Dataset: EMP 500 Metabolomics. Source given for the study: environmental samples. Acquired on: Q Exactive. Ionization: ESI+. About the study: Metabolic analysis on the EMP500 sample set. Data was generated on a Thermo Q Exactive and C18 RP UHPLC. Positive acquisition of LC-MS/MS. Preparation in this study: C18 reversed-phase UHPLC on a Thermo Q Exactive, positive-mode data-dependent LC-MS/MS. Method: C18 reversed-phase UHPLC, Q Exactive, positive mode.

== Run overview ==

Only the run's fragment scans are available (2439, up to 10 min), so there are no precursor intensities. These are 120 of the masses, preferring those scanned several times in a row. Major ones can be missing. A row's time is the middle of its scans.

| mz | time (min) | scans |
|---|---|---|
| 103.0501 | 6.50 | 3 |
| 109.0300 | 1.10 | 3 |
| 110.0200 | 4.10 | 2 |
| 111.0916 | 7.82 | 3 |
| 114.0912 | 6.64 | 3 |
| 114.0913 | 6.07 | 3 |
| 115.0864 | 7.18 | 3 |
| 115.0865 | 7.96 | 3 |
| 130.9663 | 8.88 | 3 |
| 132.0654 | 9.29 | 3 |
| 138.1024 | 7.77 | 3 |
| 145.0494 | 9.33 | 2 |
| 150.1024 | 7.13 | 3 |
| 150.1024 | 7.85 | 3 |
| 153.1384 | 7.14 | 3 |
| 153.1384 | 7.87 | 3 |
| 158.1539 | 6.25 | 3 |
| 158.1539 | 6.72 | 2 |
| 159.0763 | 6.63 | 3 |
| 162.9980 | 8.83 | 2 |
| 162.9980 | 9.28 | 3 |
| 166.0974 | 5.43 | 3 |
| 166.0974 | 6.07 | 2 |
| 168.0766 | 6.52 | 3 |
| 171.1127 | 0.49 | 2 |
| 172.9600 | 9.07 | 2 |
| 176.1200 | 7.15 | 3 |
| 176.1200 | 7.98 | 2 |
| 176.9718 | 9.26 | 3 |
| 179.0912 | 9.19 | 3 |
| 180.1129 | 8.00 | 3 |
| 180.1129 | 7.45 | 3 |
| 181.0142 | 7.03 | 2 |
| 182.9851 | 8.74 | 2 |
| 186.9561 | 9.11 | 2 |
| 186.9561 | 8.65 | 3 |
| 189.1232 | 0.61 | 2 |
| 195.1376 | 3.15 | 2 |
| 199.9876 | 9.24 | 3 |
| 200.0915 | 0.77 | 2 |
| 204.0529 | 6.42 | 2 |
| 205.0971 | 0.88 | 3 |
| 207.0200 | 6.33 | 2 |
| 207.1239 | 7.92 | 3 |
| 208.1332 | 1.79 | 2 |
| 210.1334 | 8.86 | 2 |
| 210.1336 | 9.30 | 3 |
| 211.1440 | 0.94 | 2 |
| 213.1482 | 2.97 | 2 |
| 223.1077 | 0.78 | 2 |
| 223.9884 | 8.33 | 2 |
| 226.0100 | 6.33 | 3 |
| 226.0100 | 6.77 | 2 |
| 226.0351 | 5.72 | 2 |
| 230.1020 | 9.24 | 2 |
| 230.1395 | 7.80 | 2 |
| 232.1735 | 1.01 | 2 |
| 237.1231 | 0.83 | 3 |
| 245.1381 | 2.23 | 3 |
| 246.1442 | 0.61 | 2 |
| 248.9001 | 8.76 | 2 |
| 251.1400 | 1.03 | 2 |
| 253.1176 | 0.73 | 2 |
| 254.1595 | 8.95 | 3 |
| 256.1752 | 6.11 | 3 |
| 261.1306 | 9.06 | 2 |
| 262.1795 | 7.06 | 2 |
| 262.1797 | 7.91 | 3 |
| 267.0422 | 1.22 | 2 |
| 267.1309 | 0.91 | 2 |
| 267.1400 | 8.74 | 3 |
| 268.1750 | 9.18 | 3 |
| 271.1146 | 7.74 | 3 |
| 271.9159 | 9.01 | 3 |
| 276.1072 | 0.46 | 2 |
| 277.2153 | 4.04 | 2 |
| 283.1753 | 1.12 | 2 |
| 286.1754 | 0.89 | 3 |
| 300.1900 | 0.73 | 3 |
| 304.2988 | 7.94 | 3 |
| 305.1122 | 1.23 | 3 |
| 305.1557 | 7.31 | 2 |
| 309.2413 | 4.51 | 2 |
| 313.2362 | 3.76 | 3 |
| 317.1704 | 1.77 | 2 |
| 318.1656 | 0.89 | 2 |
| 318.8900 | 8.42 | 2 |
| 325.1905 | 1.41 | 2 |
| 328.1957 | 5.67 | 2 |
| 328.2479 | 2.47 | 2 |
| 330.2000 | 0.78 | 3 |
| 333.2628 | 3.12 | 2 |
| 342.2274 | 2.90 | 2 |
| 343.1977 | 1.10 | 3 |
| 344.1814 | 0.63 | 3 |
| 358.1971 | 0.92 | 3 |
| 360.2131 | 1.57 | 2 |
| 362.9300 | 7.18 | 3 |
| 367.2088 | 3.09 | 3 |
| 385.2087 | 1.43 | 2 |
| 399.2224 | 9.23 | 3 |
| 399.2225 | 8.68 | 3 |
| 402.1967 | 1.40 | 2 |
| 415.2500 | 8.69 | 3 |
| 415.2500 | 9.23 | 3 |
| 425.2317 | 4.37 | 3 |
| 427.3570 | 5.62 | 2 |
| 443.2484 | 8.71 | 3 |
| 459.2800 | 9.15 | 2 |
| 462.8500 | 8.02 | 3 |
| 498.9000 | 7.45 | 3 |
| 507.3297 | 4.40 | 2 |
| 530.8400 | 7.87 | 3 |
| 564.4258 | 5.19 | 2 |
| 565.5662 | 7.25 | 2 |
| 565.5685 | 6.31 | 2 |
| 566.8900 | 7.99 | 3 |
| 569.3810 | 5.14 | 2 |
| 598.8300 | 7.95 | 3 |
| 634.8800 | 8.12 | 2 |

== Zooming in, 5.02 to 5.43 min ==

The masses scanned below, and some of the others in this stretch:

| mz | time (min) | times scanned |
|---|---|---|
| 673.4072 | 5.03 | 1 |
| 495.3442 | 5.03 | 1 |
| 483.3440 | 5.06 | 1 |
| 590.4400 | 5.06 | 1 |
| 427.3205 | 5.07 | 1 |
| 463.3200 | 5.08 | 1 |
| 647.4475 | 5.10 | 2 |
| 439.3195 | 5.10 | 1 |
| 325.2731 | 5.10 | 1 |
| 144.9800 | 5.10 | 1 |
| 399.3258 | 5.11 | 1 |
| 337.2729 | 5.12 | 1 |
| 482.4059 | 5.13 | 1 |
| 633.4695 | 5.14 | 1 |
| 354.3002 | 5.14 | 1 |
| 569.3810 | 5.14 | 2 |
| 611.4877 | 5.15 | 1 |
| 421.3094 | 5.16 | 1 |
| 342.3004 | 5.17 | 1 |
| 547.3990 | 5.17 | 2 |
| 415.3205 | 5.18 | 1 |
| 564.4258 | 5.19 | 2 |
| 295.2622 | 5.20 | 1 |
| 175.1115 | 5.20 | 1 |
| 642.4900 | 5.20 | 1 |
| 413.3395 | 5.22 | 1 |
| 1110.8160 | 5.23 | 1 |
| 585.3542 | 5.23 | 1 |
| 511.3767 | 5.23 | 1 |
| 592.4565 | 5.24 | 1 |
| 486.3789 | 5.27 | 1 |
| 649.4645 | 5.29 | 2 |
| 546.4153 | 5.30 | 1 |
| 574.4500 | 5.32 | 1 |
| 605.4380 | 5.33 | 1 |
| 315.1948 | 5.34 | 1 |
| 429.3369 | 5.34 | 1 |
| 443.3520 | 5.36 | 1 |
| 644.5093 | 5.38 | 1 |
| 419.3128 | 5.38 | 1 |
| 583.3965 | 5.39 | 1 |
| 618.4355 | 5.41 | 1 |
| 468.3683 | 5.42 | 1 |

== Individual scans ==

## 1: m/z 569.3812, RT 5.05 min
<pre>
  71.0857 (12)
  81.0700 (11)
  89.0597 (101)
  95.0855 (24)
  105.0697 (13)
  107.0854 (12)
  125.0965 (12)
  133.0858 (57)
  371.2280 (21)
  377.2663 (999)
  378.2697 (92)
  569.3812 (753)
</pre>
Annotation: Best ion formula, uncertain: C33H54NaO6+. Another ion of the same compound would help confirm this. (p = 0.90)

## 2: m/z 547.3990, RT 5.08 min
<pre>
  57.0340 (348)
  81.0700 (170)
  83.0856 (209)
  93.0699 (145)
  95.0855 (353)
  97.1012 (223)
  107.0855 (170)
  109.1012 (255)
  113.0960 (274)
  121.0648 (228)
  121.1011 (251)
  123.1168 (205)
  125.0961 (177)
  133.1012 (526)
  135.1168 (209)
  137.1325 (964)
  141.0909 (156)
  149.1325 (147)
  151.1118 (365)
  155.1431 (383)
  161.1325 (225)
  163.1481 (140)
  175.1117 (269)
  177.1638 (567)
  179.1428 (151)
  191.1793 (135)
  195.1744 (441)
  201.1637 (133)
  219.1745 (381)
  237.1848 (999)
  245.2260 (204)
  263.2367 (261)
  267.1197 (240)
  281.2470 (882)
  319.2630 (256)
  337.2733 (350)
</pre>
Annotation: Best ion formula, uncertain: C33H55O6+. Another ion of the same compound would help confirm this. (p = 0.88).
Peaks:
m/z 337.2733 C21H37O3+
m/z 319.2630 C21H35O2+
m/z 281.2470 C18H33O2+
m/z 263.2367 C18H31O+
m/z 245.2260 C18H29+
m/z 237.1848 C15H25O2+
m/z 219.1745 C15H23O+
m/z 201.1637 C15H21+
m/z 195.1744 C13H23O+
m/z 191.1793 C14H23+
m/z 179.1428 C12H19O+
m/z 177.1638 C13H21+
m/z 175.1117 C12H15O+
m/z 163.1481 C12H19+
m/z 161.1325 C12H17+
m/z 155.1431 C10H19O+
m/z 151.1118 C10H15O+
m/z 149.1325 C11H17+
m/z 141.0909 C8H13O2+
m/z 137.1325 C10H17+
m/z 135.1168 C10H15+
m/z 133.1012 C10H13+
m/z 125.0961 C8H13O+
m/z 123.1168 C9H15+
m/z 121.1011 C9H13+
m/z 121.0648 C8H9O+
m/z 113.0960 C7H13O+
m/z 109.1012 C8H13+
m/z 107.0855 C8H11+
m/z 97.1012 C7H13+
m/z 95.0855 C7H11+
m/z 93.0699 C7H9+
m/z 83.0856 C6H11+
m/z 81.0700 C6H9+
m/z 57.0340 C3H5O+

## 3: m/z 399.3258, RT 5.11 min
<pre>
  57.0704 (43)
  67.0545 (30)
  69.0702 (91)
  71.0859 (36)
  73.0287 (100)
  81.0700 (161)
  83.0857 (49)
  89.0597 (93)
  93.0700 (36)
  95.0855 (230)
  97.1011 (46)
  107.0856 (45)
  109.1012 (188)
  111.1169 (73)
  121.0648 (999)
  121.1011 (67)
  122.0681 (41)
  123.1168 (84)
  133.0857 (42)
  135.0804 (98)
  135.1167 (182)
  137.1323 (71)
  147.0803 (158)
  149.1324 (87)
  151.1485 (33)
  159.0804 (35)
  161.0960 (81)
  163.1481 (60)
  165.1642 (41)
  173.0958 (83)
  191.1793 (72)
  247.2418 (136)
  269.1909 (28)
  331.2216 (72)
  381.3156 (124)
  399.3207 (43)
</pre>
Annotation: [M+H]+ of C27H42O2; a weak lead is CC(C)CCCC(C)(O)C1CCC2C3CCC4=CC(=O)C=CC4(C)C3CCC21C or something close to it. (p = 0.50). Likely class: Steroids and steroid derivatives.
Candidates for C27H42O2 [M+H]+, with the chance of each:
CC(C)CCCC(C)(O)C1CCC2C3CCC4=CC(=O)C=CC4(C)C3CCC21C 0.18
25-hydroxycholest-1,4-dien-3-one, CC(CCCC(C)(C)O)C1CCC2C3CCC4=CC(=O)C=CC4(C)C3CCC12C 0.06
something else 0.76
Peaks:
m/z 381.3156 C27H41O+ (loss of H2O)
m/z 247.2418 C18H31+
m/z 191.1793 C14H23+
m/z 173.0958 C12H13O+
m/z 165.1642 C12H21+
m/z 163.1481 C12H19+
m/z 161.0960 C11H13O+
m/z 149.1324 C11H17+
m/z 147.0803 C10H11O+
m/z 137.1323 C10H17+
m/z 135.1167 C10H15+
m/z 135.0804 C9H11O+
m/z 123.1168 C9H15+
m/z 121.1011 C9H13+
m/z 121.0648 C8H9O+
m/z 111.1169 C8H15+
m/z 109.1012 C8H13+
m/z 107.0856 C8H11+
m/z 97.1011 C7H13+
m/z 95.0855 C7H11+
m/z 83.0857 C6H11+
m/z 81.0700 C6H9+
m/z 73.0287 C3H5O2+
m/z 69.0702 C5H9+
m/z 57.0704 C4H9+

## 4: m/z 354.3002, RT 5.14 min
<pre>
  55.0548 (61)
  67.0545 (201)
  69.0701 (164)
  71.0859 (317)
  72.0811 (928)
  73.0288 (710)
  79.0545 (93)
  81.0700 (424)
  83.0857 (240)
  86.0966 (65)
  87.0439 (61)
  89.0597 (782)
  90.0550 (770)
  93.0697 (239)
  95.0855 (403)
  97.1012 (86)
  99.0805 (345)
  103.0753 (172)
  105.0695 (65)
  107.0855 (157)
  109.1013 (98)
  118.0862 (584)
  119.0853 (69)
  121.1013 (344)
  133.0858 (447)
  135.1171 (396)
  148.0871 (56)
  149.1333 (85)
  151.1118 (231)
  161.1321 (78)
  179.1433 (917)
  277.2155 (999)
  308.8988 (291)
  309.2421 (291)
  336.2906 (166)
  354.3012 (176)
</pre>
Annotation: Probably FA 15:1 amide of leucine, C21H39NO3, as [M+H]+. (p = 0.82).
Peaks:
m/z 354.3012 C21H40NO3+ precursor
m/z 336.2906 C21H38NO2+ (loss of H2O)
m/z 309.2421 C19H33O3+ (loss of C2H7N)
m/z 277.2155 C18H29O2+
m/z 179.1433 C12H19O+
m/z 161.1321 C12H17+
m/z 151.1118 C10H15O+
m/z 149.1333 C11H17+
m/z 135.1171 C10H15+
m/z 121.1013 C9H13+
m/z 119.0853 C9H11+
m/z 118.0862 C5H12NO2+
m/z 109.1013 C8H13+
m/z 107.0855 C8H11+
m/z 105.0695 C8H9+
m/z 103.0753 C5H11O2+
m/z 99.0805 C6H11O+
m/z 97.1012 C7H13+
m/z 95.0855 C7H11+
m/z 93.0697 C7H9+
m/z 90.0550 C3H8NO2+
m/z 87.0439 C4H7O2+
m/z 86.0966 C5H12N+
m/z 83.0857 C6H11+
m/z 81.0700 C6H9+
m/z 79.0545 C6H7+
m/z 73.0288 C3H5O2+
m/z 72.0811 C4H10N+
m/z 71.0859 C5H11+
m/z 69.0701 C5H9+
m/z 67.0545 C5H7+
m/z 55.0548 C4H7+

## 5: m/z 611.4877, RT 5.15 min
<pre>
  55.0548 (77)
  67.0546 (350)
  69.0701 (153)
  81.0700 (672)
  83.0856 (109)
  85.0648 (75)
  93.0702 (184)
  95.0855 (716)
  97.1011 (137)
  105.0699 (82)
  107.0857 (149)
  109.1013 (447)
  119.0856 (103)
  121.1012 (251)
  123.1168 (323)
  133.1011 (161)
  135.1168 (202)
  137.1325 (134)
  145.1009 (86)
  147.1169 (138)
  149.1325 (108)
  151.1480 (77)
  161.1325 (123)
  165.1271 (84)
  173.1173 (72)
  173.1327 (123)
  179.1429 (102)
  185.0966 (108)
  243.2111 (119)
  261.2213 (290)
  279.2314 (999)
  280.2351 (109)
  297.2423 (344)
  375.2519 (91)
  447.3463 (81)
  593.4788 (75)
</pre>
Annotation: Best ion formula, uncertain: C36H67O7+. (p = 0.77).
Candidates for C36H68O8 [M+H-H2O]+, with the chance of each:
CCCCCC=CCC(O)C(O)CCCCCCCC(=O)OC(CCCCCCCC(=O)O)C(O)CCCCCCCCO (in silico) 0.07
CCCCCC=CCC(O)C(O)CCCCCCCC(=O)OC(CCCCCCCC(=O)O)C(O)CC(O)CCCCCC (in silico) 0.06
something else 0.87
Peaks:
m/z 593.4788 C36H65O6+ (loss of H2O)
m/z 297.2423 C18H33O3+
m/z 279.2314 C18H31O2+
m/z 261.2213 C18H29O+
m/z 243.2111 C18H27+
m/z 185.0966 C13H13O+
m/z 179.1429 C12H19O+
m/z 173.1327 C13H17+
m/z 173.1173 C9H17O3+
m/z 165.1271 C11H17O+
m/z 161.1325 C12H17+
m/z 151.1480 C11H19+
m/z 149.1325 C11H17+
m/z 147.1169 C11H15+
m/z 145.1009 C11H13+
m/z 137.1325 C10H17+
m/z 135.1168 C10H15+
m/z 133.1011 C10H13+
m/z 123.1168 C9H15+
m/z 121.1012 C9H13+
m/z 119.0856 C9H11+
m/z 109.1013 C8H13+
m/z 107.0857 C8H11+
m/z 105.0699 C8H9+
m/z 97.1011 C7H13+
m/z 95.0855 C7H11+
m/z 93.0702 C7H9+
m/z 85.0648 C5H9O+
m/z 83.0856 C6H11+
m/z 81.0700 C6H9+
m/z 69.0701 C5H9+
m/z 67.0546 C5H7+
m/z 55.0548 C4H7+

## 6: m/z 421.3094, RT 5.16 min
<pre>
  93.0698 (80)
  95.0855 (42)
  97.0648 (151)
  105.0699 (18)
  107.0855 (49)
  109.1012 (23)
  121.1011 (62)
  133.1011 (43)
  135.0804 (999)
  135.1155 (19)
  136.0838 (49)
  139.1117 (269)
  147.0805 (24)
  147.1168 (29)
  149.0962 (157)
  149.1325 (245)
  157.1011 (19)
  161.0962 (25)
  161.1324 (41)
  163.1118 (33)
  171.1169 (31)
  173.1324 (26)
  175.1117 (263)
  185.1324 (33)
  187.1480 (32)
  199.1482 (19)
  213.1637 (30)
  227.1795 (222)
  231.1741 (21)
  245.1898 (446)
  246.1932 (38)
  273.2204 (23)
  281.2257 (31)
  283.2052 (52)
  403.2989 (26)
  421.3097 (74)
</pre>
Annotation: Appears at about the same time as scan 3, and the two masses fit one molecule, C27H42O2, as [M+H]+ there and [M+Na]+ here. From this scan alone: Best ion formula, uncertain: C29H41O2+. (p = 0.81).
Peaks:
m/z 421.3097 C29H41O2+ precursor
m/z 283.2052 C20H27O+
m/z 245.1898 C17H25O+
m/z 227.1795 C17H23+
m/z 175.1117 C12H15O+
m/z 161.1324 C12H17+
m/z 149.1325 C11H17+
m/z 149.0962 C10H13O+
m/z 139.1117 C9H15O+
m/z 135.0804 C9H11O+
m/z 133.1011 C10H13+
m/z 121.1011 C9H13+
m/z 107.0855 C8H11+
m/z 97.0648 C6H9O+
m/z 95.0855 C7H11+
m/z 93.0698 C7H9+

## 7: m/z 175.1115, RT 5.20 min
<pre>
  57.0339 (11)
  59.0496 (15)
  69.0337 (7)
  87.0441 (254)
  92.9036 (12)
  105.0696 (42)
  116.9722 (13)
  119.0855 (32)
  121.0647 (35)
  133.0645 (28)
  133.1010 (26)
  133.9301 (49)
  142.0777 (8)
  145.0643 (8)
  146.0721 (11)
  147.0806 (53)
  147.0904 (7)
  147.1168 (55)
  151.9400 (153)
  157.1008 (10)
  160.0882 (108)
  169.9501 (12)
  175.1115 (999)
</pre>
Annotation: Best ion formula, uncertain: C12H15O+.

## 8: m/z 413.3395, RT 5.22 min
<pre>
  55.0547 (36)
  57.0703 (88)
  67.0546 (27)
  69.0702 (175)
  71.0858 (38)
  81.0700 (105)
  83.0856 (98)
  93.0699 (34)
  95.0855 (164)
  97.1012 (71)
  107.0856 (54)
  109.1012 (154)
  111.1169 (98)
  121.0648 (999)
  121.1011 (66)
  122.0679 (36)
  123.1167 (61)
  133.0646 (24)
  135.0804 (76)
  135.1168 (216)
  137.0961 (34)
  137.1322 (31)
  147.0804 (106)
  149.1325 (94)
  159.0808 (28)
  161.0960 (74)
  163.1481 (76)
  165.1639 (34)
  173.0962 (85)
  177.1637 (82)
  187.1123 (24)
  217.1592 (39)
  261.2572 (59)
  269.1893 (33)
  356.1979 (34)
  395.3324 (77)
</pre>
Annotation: The ion is C28H45O2+. (p = 1.00).
Candidates for C28H44O2 [M+H]+, with the chance of each:
1alpha-hydroxyvitamin D2, C=C1C(=CC=C2CCCC3(C)C2CCC3C(C)C=CC(C)C(C)C)CC(O)CC1O 0.08
CC(CCC(C)(O)C(C)C)C1CCC2C3CC=C4C=C(O)C=CC4(C)C3CCC12C 0.07
something else 0.85
Peaks:
m/z 395.3324 C28H43O+ (loss of H2O)
m/z 261.2572 C19H33+
m/z 177.1637 C13H21+
m/z 173.0962 C12H13O+
m/z 163.1481 C12H19+
m/z 161.0960 C11H13O+
m/z 149.1325 C11H17+
m/z 147.0804 C10H11O+
m/z 135.1168 C10H15+
m/z 135.0804 C9H11O+
m/z 123.1167 C9H15+
m/z 121.1011 C9H13+
m/z 121.0648 C8H9O+
m/z 111.1169 C8H15+
m/z 109.1012 C8H13+
m/z 107.0856 C8H11+
m/z 97.1012 C7H13+
m/z 95.0855 C7H11+
m/z 83.0856 C6H11+
m/z 81.0700 C6H9+
m/z 69.0702 C5H9+
m/z 57.0703 C4H9+

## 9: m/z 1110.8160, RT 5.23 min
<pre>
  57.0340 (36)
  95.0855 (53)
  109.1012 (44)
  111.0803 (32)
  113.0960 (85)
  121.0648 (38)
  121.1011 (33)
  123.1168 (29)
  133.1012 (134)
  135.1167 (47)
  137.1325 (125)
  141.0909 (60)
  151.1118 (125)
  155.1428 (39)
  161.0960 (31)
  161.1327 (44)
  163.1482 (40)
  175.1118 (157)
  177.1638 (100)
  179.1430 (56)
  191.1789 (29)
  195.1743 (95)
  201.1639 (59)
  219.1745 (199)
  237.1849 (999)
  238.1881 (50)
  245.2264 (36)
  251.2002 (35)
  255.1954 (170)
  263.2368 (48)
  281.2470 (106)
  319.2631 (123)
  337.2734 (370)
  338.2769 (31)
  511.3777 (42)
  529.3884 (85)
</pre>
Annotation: Low-mass fragments fit 137.1325 C10H17+, 133.1012 C10H13+, 95.0855 C7H11+.

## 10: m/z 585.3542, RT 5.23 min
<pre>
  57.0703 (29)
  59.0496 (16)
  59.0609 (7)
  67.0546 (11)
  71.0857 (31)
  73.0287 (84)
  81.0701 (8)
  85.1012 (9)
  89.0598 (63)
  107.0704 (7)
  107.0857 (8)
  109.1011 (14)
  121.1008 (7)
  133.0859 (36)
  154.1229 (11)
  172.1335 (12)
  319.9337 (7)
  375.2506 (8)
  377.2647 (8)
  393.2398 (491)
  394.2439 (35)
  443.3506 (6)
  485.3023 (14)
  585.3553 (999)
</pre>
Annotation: Best ion formula, uncertain: C33H54KO6+. Another ion of the same compound would help confirm this. (p = 0.82).
Peaks:
m/z 585.3553 C33H54KO6+ precursor
m/z 393.2398 C21H38KO4+
m/z 73.0287 C3H5O2+
m/z 71.0857 C5H11+
m/z 57.0703 C4H9+

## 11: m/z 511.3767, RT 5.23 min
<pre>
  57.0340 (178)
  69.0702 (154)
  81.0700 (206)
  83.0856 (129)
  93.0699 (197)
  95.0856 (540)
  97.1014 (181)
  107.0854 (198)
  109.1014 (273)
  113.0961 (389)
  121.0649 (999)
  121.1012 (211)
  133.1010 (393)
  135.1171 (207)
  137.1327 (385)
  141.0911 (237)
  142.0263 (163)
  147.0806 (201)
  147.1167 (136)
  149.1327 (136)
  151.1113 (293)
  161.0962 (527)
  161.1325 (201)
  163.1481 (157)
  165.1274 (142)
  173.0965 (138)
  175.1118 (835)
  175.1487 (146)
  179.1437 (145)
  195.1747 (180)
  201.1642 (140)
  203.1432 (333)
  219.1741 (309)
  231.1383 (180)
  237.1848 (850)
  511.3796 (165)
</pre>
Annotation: Best ion formula, uncertain: C33H51O4+. (p = 0.90).
Peaks:
m/z 511.3796 C33H51O4+ precursor
m/z 237.1848 C15H25O2+
m/z 231.1383 C15H19O2+
m/z 219.1741 C15H23O+
m/z 203.1432 C14H19O+
m/z 201.1642 C15H21+
m/z 195.1747 C13H23O+
m/z 179.1437 C12H19O+
m/z 175.1487 C13H19+
m/z 175.1118 C12H15O+
m/z 173.0965 C12H13O+
m/z 165.1274 C11H17O+
m/z 163.1481 C12H19+
m/z 161.1325 C12H17+
m/z 161.0962 C11H13O+
m/z 151.1113 C10H15O+
m/z 149.1327 C11H17+
m/z 147.1167 C11H15+
m/z 147.0806 C10H11O+
m/z 142.0263 C6H6O4+•
m/z 141.0911 C8H13O2+
m/z 137.1327 C10H17+
m/z 135.1171 C10H15+
m/z 133.1010 C10H13+
m/z 121.1012 C9H13+
m/z 121.0649 C8H9O+
m/z 113.0961 C7H13O+
m/z 109.1014 C8H13+
m/z 107.0854 C8H11+
m/z 97.1014 C7H13+
m/z 95.0856 C7H11+
m/z 93.0699 C7H9+
m/z 83.0856 C6H11+
m/z 81.0700 C6H9+
m/z 69.0702 C5H9+
m/z 57.0340 C3H5O+

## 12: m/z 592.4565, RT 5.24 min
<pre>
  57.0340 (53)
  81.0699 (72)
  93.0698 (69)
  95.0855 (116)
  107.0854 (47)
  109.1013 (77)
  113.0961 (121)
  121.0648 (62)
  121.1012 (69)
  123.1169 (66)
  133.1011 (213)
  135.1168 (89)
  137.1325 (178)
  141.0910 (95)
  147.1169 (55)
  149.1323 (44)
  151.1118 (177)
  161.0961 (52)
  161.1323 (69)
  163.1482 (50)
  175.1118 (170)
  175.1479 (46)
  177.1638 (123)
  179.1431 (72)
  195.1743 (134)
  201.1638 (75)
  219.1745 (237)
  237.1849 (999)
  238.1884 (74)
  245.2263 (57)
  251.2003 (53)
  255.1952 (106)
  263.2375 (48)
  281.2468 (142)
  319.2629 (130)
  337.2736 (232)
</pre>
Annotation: Ion C35H62NO6+, likely [M+NH4]+ of C35H58O6; structure open. (p = 0.78).
Peaks:
m/z 337.2736 C21H37O3+
m/z 319.2629 C21H35O2+
m/z 281.2468 C18H33O2+
m/z 263.2375 C18H31O+
m/z 255.1952 C15H27O3+
m/z 251.2003 C16H27O2+
m/z 245.2263 C18H29+
m/z 237.1849 C15H25O2+
m/z 219.1745 C15H23O+
m/z 201.1638 C15H21+
m/z 195.1743 C13H23O+
m/z 179.1431 C12H19O+
m/z 177.1638 C13H21+
m/z 175.1479 C13H19+
m/z 175.1118 C12H15O+
m/z 163.1482 C12H19+
m/z 161.1323 C12H17+
m/z 161.0961 C11H13O+
m/z 151.1118 C10H15O+
m/z 149.1323 C11H17+
m/z 147.1169 C11H15+
m/z 141.0910 C8H13O2+
m/z 137.1325 C10H17+
m/z 135.1168 C10H15+
m/z 133.1011 C10H13+
m/z 123.1169 C9H15+
m/z 121.1012 C9H13+
m/z 121.0648 C8H9O+
m/z 113.0961 C7H13O+
m/z 109.1013 C8H13+
m/z 107.0854 C8H11+
m/z 95.0855 C7H11+
m/z 93.0698 C7H9+
m/z 81.0699 C6H9+
m/z 57.0340 C3H5O+

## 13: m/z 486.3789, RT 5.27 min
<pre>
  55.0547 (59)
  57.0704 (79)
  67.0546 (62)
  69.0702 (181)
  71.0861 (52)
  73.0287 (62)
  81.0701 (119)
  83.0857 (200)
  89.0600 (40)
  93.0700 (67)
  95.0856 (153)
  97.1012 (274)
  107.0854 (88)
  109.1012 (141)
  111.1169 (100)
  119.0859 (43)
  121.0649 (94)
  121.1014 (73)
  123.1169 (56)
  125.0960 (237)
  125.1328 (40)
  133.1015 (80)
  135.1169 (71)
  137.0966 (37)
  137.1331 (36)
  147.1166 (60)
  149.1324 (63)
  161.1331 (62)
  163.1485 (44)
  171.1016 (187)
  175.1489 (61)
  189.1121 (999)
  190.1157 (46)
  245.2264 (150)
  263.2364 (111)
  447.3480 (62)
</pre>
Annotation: Ion C27H52NO6+, likely [M+NH4]+ of C27H48O6; structure open. (p = 0.94).
Peaks:
m/z 263.2364 C18H31O+
m/z 245.2264 C18H29+
m/z 189.1121 C9H17O4+
m/z 175.1489 C13H19+
m/z 171.1016 C9H15O3+
m/z 163.1485 C12H19+
m/z 161.1331 C12H17+
m/z 149.1324 C11H17+
m/z 147.1166 C11H15+
m/z 135.1169 C10H15+
m/z 133.1015 C10H13+
m/z 125.1328 C9H17+
m/z 125.0960 C8H13O+
m/z 123.1169 C9H15+
m/z 121.1014 C9H13+
m/z 121.0649 C8H9O+
m/z 119.0859 C9H11+
m/z 111.1169 C8H15+
m/z 109.1012 C8H13+
m/z 107.0854 C8H11+
m/z 97.1012 C7H13+
m/z 95.0856 C7H11+
m/z 93.0700 C7H9+
m/z 83.0857 C6H11+
m/z 81.0701 C6H9+
m/z 73.0287 C3H5O2+
m/z 71.0861 C5H11+
m/z 69.0702 C5H9+
m/z 67.0546 C5H7+
m/z 57.0704 C4H9+
m/z 55.0547 C4H7+

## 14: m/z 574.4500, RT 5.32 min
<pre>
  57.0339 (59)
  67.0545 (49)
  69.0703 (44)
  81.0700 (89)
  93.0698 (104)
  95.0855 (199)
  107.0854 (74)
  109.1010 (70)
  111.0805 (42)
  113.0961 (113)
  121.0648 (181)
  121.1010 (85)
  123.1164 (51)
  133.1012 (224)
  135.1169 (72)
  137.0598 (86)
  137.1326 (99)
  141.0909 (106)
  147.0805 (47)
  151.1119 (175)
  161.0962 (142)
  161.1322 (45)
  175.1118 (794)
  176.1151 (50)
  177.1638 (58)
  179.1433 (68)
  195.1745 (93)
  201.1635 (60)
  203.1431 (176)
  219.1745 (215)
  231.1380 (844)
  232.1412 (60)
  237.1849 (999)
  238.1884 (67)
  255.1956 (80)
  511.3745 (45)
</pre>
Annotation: Tentative formulas, best first: C32H64NO5S+ 0.51. Assuming C32H64NO5S+: peaks explained: 255.1956 C15H27O3+, 237.1849 C15H25O2+, 231.1380 C15H19O2+, 219.1745 C15H23O+, 203.1431 C14H19O+, 201.1635 C15H21+, 195.1745 C13H23O+, 179.1433 C12H19O+, 177.1638 C13H21+, 175.1118 C12H15O+, 161.1322 C12H17+, 161.0962 C11H13O+, 151.1119 C10H15O+, 147.0805 C10H11O+, 141.0909 C8H13O2+, 137.1326 C10H17+, 137.0598 C8H9O2+, 135.1169 C10H15+, 133.1012 C10H13+, 123.1164 C9H15+, 121.1010 C9H13+, 121.0648 C8H9O+, 113.0961 C7H13O+, 111.0805 C7H11O+, 109.1010 C8H13+, 107.0854 C8H11+, 95.0855 C7H11+, 93.0698 C7H9+, 81.0700 C6H9+, 69.0703 C5H9+, 67.0545 C5H7+, 57.0339 C3H5O+.

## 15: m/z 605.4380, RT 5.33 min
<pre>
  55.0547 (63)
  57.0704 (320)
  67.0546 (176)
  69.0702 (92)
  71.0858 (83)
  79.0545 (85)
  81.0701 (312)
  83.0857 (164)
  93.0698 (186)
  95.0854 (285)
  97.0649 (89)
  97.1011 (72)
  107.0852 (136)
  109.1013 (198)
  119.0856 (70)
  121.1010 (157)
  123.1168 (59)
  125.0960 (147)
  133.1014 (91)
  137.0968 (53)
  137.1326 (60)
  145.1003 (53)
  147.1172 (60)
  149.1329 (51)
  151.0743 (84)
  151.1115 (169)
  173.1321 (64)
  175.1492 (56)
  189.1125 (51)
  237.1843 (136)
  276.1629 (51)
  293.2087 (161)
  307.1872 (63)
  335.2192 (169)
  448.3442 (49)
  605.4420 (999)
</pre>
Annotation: Low-mass fragments fit 173.1321 C13H17+, 149.1329 C11H17+, 147.1172 C11H15+, 145.1003 C11H13+, 137.1326 C10H17+, 137.0968 C9H13O+, 133.1014 C10H13+, 123.1168 C9H15+, 121.1010 C9H13+, 119.0856 C9H11+, 109.1013 C8H13+, 107.0852 C8H11+, 97.1011 C7H13+, 97.0649 C6H9O+, 95.0854 C7H11+, 93.0698 C7H9+, 83.0857 C6H11+, 81.0701 C6H9+, 79.0545 C6H7+, 71.0858 C5H11+, 69.0702 C5H9+, 67.0546 C5H7+, 57.0704 C4H9+, 55.0547 C4H7+.

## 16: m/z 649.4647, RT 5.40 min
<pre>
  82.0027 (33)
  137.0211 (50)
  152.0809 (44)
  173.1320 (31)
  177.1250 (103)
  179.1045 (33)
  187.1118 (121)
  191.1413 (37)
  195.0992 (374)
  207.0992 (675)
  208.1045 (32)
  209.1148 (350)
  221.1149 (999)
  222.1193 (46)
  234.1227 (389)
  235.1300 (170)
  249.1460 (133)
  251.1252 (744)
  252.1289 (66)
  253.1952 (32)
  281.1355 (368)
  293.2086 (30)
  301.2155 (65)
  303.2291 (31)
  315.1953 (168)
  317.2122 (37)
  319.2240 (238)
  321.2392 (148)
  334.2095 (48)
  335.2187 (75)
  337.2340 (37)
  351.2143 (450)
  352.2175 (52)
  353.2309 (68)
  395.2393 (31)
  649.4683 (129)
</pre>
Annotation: Tentative formulas, best first: C36H66NaO8+ 0.39.

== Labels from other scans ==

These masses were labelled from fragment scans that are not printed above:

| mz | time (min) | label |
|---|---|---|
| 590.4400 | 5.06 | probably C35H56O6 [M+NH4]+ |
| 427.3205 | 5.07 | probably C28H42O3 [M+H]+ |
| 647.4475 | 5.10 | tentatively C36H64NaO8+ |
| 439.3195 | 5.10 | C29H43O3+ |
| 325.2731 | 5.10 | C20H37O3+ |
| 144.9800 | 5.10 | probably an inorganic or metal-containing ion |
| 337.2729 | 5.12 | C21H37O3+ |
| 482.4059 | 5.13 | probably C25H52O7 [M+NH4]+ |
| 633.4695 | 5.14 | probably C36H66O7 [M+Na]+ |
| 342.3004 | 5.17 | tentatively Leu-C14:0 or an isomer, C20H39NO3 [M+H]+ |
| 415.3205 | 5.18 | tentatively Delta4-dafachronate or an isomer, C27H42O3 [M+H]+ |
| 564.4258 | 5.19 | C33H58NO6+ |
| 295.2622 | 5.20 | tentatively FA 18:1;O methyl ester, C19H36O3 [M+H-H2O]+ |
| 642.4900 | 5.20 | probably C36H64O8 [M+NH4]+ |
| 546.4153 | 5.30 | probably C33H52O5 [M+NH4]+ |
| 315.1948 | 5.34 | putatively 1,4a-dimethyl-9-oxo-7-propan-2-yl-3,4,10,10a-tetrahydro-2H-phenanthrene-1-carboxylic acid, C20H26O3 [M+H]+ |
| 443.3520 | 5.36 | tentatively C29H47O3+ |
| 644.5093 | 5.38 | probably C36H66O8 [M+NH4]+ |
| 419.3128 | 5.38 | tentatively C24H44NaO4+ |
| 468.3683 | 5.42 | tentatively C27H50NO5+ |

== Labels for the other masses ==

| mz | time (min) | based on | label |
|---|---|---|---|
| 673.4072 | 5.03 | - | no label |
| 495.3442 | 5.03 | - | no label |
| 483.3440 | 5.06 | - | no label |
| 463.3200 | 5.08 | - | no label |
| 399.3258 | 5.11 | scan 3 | tentatively CC(C)CCCC(C)(O)C1CCC2C3CCC4=CC(=O)C=CC4(C)C3CCC21C or an isomer, C27H42O2 [M+H]+ |
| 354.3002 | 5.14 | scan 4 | likely FA 15:1 amide of leucine, C21H39NO3 [M+H]+ |
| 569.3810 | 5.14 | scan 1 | tentatively C33H54NaO6+ |
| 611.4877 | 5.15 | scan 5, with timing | probably [M+H]+ of the molecule that gives 633.4695 (C36H66O7) |
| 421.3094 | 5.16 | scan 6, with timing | tentatively C29H41O2+, though it may just be [M+Na]+ of the molecule that gives 399.3258 (C27H42O2) |
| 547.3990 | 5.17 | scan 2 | tentatively C33H55O6+ |
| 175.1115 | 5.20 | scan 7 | tentatively C12H15O+ |
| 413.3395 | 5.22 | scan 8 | C28H45O2+ |
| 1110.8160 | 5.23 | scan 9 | no label |
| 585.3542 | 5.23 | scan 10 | tentatively C33H54KO6+ |
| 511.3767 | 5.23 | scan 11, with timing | probably [M+H-H2O]+ of the molecule that gives 546.4153 (C33H52O5) |
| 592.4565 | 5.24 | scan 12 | probably C35H58O6 [M+NH4]+ |
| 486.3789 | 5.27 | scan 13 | probably C27H48O6 [M+NH4]+ |
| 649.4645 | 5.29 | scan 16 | no label |
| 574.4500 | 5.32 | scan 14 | no label |
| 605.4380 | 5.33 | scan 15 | no label |
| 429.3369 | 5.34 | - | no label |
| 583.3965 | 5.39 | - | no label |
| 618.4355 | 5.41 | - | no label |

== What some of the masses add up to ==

- At 5.14 min, 2 masses probably come from one molecule, C36H66O7: 633.4695 [M+Na]+ and 611.4877 [M+H]+.
- At 5.30 min, 2 masses probably come from one molecule, C33H52O5: 546.4153 [M+NH4]+ and 511.3767 [M+H-H2O]+.